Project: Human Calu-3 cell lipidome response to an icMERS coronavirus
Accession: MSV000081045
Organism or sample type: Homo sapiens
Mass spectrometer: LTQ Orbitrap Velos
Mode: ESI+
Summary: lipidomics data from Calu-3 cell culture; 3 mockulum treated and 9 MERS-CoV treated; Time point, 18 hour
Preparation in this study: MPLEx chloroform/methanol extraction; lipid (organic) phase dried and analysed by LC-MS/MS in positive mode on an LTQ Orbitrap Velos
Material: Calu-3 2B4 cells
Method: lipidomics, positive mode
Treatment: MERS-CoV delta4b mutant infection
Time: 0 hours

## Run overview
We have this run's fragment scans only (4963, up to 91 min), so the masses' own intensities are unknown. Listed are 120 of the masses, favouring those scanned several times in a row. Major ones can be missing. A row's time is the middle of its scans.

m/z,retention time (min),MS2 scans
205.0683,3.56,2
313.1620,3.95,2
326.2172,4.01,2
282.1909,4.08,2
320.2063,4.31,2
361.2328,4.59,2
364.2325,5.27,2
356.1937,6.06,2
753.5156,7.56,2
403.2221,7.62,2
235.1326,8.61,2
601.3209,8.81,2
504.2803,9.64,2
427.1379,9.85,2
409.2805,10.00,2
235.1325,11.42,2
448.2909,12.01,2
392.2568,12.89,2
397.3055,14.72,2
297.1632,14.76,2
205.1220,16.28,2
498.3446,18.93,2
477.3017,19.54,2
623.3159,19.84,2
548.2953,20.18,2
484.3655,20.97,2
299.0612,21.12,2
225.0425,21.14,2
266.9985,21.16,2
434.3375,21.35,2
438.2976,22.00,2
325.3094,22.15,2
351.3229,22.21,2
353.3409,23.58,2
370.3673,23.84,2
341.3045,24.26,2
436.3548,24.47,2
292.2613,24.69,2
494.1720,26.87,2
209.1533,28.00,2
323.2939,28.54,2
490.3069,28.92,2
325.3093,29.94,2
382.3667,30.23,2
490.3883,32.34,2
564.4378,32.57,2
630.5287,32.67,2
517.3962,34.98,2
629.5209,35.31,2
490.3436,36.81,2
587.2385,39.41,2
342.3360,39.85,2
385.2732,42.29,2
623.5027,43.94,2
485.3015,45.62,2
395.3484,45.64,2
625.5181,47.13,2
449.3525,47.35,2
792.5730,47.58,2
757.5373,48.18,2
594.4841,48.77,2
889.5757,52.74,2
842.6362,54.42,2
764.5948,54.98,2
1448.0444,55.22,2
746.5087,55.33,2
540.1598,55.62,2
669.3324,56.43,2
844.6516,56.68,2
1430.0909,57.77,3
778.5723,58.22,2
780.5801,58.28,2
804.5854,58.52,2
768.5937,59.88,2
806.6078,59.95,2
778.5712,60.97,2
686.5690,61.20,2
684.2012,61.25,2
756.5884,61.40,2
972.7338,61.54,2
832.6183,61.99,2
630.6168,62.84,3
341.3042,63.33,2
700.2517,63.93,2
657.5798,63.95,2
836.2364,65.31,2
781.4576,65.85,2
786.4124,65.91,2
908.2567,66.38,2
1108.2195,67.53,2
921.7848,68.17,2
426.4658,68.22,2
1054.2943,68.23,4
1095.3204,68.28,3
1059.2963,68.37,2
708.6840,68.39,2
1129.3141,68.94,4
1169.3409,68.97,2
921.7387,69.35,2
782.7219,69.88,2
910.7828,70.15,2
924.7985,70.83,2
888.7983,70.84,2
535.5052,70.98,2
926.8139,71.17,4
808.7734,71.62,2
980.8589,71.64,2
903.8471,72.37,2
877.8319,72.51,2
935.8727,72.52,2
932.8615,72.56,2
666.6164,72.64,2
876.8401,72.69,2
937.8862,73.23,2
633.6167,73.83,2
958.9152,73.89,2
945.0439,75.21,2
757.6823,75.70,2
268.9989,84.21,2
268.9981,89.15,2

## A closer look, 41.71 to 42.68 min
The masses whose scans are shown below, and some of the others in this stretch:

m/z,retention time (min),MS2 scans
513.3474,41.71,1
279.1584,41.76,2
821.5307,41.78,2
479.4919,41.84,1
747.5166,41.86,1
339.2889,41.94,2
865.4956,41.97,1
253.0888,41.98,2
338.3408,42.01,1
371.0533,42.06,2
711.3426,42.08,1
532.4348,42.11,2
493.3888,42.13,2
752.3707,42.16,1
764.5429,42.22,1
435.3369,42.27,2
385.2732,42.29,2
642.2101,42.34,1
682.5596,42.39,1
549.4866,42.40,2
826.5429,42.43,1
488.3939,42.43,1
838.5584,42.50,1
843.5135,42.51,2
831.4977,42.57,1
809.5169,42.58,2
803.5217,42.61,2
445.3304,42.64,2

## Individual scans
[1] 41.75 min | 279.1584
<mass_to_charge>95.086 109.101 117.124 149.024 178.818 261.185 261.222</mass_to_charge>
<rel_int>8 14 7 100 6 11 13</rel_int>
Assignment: C16H23O4+; most likely C16H22O4 as [M+H]+. No structure assigned. Estimated probability 0.96.
Fragment ions: 149.024: C8H5O3+; 109.101: C8H13+; 95.086: C7H11+

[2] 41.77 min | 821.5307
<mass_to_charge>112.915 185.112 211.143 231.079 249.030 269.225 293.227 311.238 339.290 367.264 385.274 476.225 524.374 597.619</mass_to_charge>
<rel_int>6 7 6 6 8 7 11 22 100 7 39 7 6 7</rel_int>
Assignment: Ion formula probably C46H78O10P+.
Fragment ions: 385.274: C25H37O3+; 367.264: C25H35O2+; 339.290: C21H39O3+; 311.238: C22H31O+; 293.227: C22H29+; 231.079: C10H16O4P+

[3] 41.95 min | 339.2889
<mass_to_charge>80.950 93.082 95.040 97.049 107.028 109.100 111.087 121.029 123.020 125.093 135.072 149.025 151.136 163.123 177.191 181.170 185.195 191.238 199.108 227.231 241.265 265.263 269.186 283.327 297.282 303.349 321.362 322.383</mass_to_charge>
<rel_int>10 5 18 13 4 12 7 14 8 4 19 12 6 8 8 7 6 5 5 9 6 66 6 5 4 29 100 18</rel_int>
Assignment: Composition C21H39O3+; not identified further. A better scan would help confirm this. Some main peaks are unassigned, so the spectrum may be mixed.

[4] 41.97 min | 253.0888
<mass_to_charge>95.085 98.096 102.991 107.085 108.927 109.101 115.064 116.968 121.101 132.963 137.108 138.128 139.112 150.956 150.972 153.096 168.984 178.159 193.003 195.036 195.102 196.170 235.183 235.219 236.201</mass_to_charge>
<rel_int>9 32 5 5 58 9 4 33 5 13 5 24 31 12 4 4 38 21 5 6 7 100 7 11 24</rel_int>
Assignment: Fragments with one fitting formula: 139.112 C9H15O+, 121.101 C9H13+, 109.101 C8H13+, 95.085 C7H11+.

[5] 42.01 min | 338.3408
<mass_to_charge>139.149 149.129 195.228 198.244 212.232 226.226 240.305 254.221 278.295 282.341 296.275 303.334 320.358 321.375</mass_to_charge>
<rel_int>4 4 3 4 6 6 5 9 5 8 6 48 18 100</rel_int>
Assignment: Composition C22H44NO+; not identified further. A better scan would help confirm this. Some main peaks are unassigned, so the spectrum may be mixed.

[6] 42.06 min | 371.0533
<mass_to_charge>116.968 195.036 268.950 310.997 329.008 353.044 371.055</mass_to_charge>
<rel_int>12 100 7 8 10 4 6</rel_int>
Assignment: Reads as metal adduct ion. Estimated probability 0.78.

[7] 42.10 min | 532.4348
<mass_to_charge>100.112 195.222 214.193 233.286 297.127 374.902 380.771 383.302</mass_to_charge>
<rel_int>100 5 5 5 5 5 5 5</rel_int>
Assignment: Ion formula probably C33H58NO4+. Estimated probability 0.71.
Fragment ions: 100.112: C6H14N+

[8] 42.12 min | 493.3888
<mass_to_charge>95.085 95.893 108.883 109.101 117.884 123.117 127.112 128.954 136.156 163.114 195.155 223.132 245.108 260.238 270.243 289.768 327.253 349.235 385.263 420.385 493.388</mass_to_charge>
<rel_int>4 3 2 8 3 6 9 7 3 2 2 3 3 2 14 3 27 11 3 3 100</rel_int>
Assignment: Fragments with one fitting formula: 127.112 C8H15O+, 123.117 C9H15+, 109.101 C8H13+, 95.085 C7H11+.

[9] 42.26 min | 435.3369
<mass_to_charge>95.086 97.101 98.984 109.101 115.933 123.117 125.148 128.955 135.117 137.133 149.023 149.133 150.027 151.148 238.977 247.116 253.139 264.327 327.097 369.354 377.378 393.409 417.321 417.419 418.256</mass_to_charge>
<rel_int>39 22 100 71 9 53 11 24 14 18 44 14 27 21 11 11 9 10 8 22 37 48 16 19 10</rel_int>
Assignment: Fragments with one fitting formula: 151.148 C11H19+, 149.133 C11H17+, 137.133 C10H17+, 135.117 C10H15+, 123.117 C9H15+, 109.101 C8H13+, 97.101 C7H13+, 95.086 C7H11+.

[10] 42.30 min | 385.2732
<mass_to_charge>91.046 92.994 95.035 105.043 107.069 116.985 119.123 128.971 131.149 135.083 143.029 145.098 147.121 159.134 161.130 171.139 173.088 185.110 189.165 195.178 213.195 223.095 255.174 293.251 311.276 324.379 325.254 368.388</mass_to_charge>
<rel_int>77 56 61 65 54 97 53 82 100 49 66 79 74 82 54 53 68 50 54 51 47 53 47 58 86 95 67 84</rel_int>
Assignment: Ion formula probably C25H37O3+. Some main peaks are unassigned, so the spectrum may be mixed.

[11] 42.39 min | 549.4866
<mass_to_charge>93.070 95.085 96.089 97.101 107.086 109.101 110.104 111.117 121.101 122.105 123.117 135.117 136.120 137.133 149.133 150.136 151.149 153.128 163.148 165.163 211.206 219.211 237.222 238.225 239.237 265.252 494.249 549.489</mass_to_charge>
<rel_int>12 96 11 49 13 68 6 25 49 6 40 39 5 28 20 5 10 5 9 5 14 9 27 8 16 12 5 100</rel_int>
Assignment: Composition C35H65O4+; not identified further. Estimated probability 0.99. Class: Glycerolipids.
Fragment ions: 549.489: C35H65O4+ (precursor); 265.252: C18H33O+; 239.237: C16H31O+; 237.222: C16H29O+; 219.211: C16H27+; 211.206: C14H27O+; 163.148: C12H19+; 153.128: C10H17O+; 151.149: C11H19+; 149.133: C11H17+; 137.133: C10H17+; 135.117: C10H15+; 123.117: C9H15+; 121.101: C9H13+; 111.117: C8H15+; 109.101: C8H13+; 107.086: C8H11+; 97.101: C7H13+; 95.085: C7H11+; 93.070: C7H9+

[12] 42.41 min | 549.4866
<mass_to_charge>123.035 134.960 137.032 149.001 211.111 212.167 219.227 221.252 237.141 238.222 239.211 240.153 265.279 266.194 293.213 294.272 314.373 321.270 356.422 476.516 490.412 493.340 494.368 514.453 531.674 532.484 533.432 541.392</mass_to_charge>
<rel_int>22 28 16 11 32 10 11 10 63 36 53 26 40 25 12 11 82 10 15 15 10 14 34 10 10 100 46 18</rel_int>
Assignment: Ion formula probably C35H65O4+. Some main peaks are unassigned, so the spectrum may be mixed.

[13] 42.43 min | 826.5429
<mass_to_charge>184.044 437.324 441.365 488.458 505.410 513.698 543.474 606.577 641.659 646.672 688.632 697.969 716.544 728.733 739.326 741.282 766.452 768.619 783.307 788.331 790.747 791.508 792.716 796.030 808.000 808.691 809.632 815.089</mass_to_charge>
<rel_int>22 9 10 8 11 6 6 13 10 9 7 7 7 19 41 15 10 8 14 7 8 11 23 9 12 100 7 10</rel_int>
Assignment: Ion formula probably C48H76NO10+. This ion alone may not settle the call. Some main peaks are unassigned, so the spectrum may be mixed.

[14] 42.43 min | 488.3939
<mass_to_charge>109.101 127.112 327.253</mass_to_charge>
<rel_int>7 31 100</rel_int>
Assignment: Ion formula probably C27H54NO6+.
Fragment ions: 327.253: C19H35O4+; 127.112: C8H15O+; 109.101: C8H13+

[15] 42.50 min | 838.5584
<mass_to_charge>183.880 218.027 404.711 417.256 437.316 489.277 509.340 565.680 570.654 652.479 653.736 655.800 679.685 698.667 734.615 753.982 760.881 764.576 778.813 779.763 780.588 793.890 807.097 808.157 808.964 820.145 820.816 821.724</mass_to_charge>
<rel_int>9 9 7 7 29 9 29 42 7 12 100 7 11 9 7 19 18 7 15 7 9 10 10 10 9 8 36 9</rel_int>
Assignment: Ion formula probably C46H81NO10P+. A better scan would help confirm this. Some main peaks are unassigned, so the spectrum may be mixed.

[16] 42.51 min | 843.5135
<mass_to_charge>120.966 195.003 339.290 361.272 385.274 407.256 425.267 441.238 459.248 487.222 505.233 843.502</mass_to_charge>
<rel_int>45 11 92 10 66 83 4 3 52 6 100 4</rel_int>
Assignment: Ion formula probably C46H77NaO10P+.
Fragment ions: 505.233: C25H39NaO7P+; 487.222: C25H37NaO6P+; 459.248: C21H41NaO7P+; 385.274: C25H37O3+; 361.272: C21H38NaO3+; 339.290: C21H39O3+; 195.003: C3H9NaO6P+

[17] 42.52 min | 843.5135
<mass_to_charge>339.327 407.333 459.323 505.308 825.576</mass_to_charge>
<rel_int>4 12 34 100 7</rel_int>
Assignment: Ion formula probably C46H77NaO10P+.
Fragment ions: 407.333: C29H43O+

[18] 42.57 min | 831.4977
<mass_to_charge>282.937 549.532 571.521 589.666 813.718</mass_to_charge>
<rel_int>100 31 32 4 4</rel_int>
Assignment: Composition C41H77NaO13P+; not identified further. A better scan would help confirm this. Some main peaks are unassigned, so the spectrum may be mixed.

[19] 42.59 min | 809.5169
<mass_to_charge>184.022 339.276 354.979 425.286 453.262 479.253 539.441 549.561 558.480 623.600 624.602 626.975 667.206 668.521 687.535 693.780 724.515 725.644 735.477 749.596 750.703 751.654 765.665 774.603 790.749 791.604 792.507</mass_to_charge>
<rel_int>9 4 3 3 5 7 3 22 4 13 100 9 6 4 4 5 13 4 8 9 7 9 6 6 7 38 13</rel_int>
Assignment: Ion formula probably C41H78O13P+. This ion alone may not settle the call. Some main peaks are unassigned, so the spectrum may be mixed.

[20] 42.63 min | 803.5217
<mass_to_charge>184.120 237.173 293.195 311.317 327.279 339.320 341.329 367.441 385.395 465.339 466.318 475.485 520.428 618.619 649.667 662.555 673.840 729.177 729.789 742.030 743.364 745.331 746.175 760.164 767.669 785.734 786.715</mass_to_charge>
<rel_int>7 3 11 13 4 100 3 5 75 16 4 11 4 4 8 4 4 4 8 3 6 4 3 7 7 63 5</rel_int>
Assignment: Ion formula probably C46H76O9P+. A better scan would help confirm this.

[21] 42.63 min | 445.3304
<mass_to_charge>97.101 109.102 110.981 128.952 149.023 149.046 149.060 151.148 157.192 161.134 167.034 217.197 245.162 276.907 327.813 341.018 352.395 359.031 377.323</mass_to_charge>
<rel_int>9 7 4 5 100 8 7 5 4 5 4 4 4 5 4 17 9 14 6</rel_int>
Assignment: C28H45O4+; most likely C28H44O4 as [M+H]+. No structure assigned. Estimated probability 0.80.
Possible structures for C28H44O4 [M+H]+ (probability): CCCCCCC=CCCOC(=O)c1ccccc1C(=O)OCCCCCCCCCC (in silico), p=11%; not listed, p=89%
Fragment ions: 167.034: C8H7O4+; 161.134: C12H17+; 151.148: C11H19+; 149.060: C9H9O2+; 149.023: C8H5O3+; 109.102: C8H13+; 97.101: C7H13+

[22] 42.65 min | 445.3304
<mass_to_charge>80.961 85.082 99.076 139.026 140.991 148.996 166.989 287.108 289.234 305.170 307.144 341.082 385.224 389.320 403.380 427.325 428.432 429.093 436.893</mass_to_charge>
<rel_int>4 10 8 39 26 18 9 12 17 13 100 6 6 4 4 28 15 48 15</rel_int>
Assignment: Ion formula probably C28H45O4+. A better scan would help confirm this. Some main peaks are unassigned, so the spectrum may be mixed.

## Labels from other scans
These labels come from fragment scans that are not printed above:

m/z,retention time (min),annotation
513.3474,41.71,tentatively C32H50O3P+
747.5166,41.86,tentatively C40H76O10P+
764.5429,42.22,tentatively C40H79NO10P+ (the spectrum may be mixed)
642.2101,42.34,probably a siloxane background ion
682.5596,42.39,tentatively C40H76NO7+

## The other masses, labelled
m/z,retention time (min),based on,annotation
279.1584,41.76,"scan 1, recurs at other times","probably C16H22O4 [M+H]+ (perhaps background, or a peak's tail)"
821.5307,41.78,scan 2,tentatively C46H78O10P+
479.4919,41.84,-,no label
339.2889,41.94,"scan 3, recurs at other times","probably C21H39O3+ (the spectrum may be mixed) (perhaps background, or a peak's tail)"
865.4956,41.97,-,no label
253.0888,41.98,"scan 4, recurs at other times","no label (perhaps background, or a peak's tail)"
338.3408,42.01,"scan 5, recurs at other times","probably C22H44NO+ (the spectrum may be mixed) (perhaps background, or a peak's tail)"
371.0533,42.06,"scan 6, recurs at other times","probably a metal adduct ion (perhaps background, or a peak's tail)"
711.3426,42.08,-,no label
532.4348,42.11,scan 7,tentatively C33H58NO4+
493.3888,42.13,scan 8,no label
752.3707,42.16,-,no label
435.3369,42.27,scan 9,no label
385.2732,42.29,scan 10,tentatively C25H37O3+ (the spectrum may be mixed)
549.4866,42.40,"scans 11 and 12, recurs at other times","C35H65O4+ (perhaps background, or a peak's tail)"
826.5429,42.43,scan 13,tentatively C48H76NO10+ (the spectrum may be mixed)
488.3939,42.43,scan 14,tentatively C27H54NO6+
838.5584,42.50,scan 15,tentatively C46H81NO10P+ (the spectrum may be mixed)
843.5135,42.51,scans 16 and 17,tentatively C46H77NaO10P+
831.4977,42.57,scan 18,probably C41H77NaO13P+ (the spectrum may be mixed)
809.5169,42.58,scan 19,tentatively C41H78O13P+ (the spectrum may be mixed)
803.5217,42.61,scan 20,tentatively C46H76O9P+
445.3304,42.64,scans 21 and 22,probably C28H44O4 [M+H]+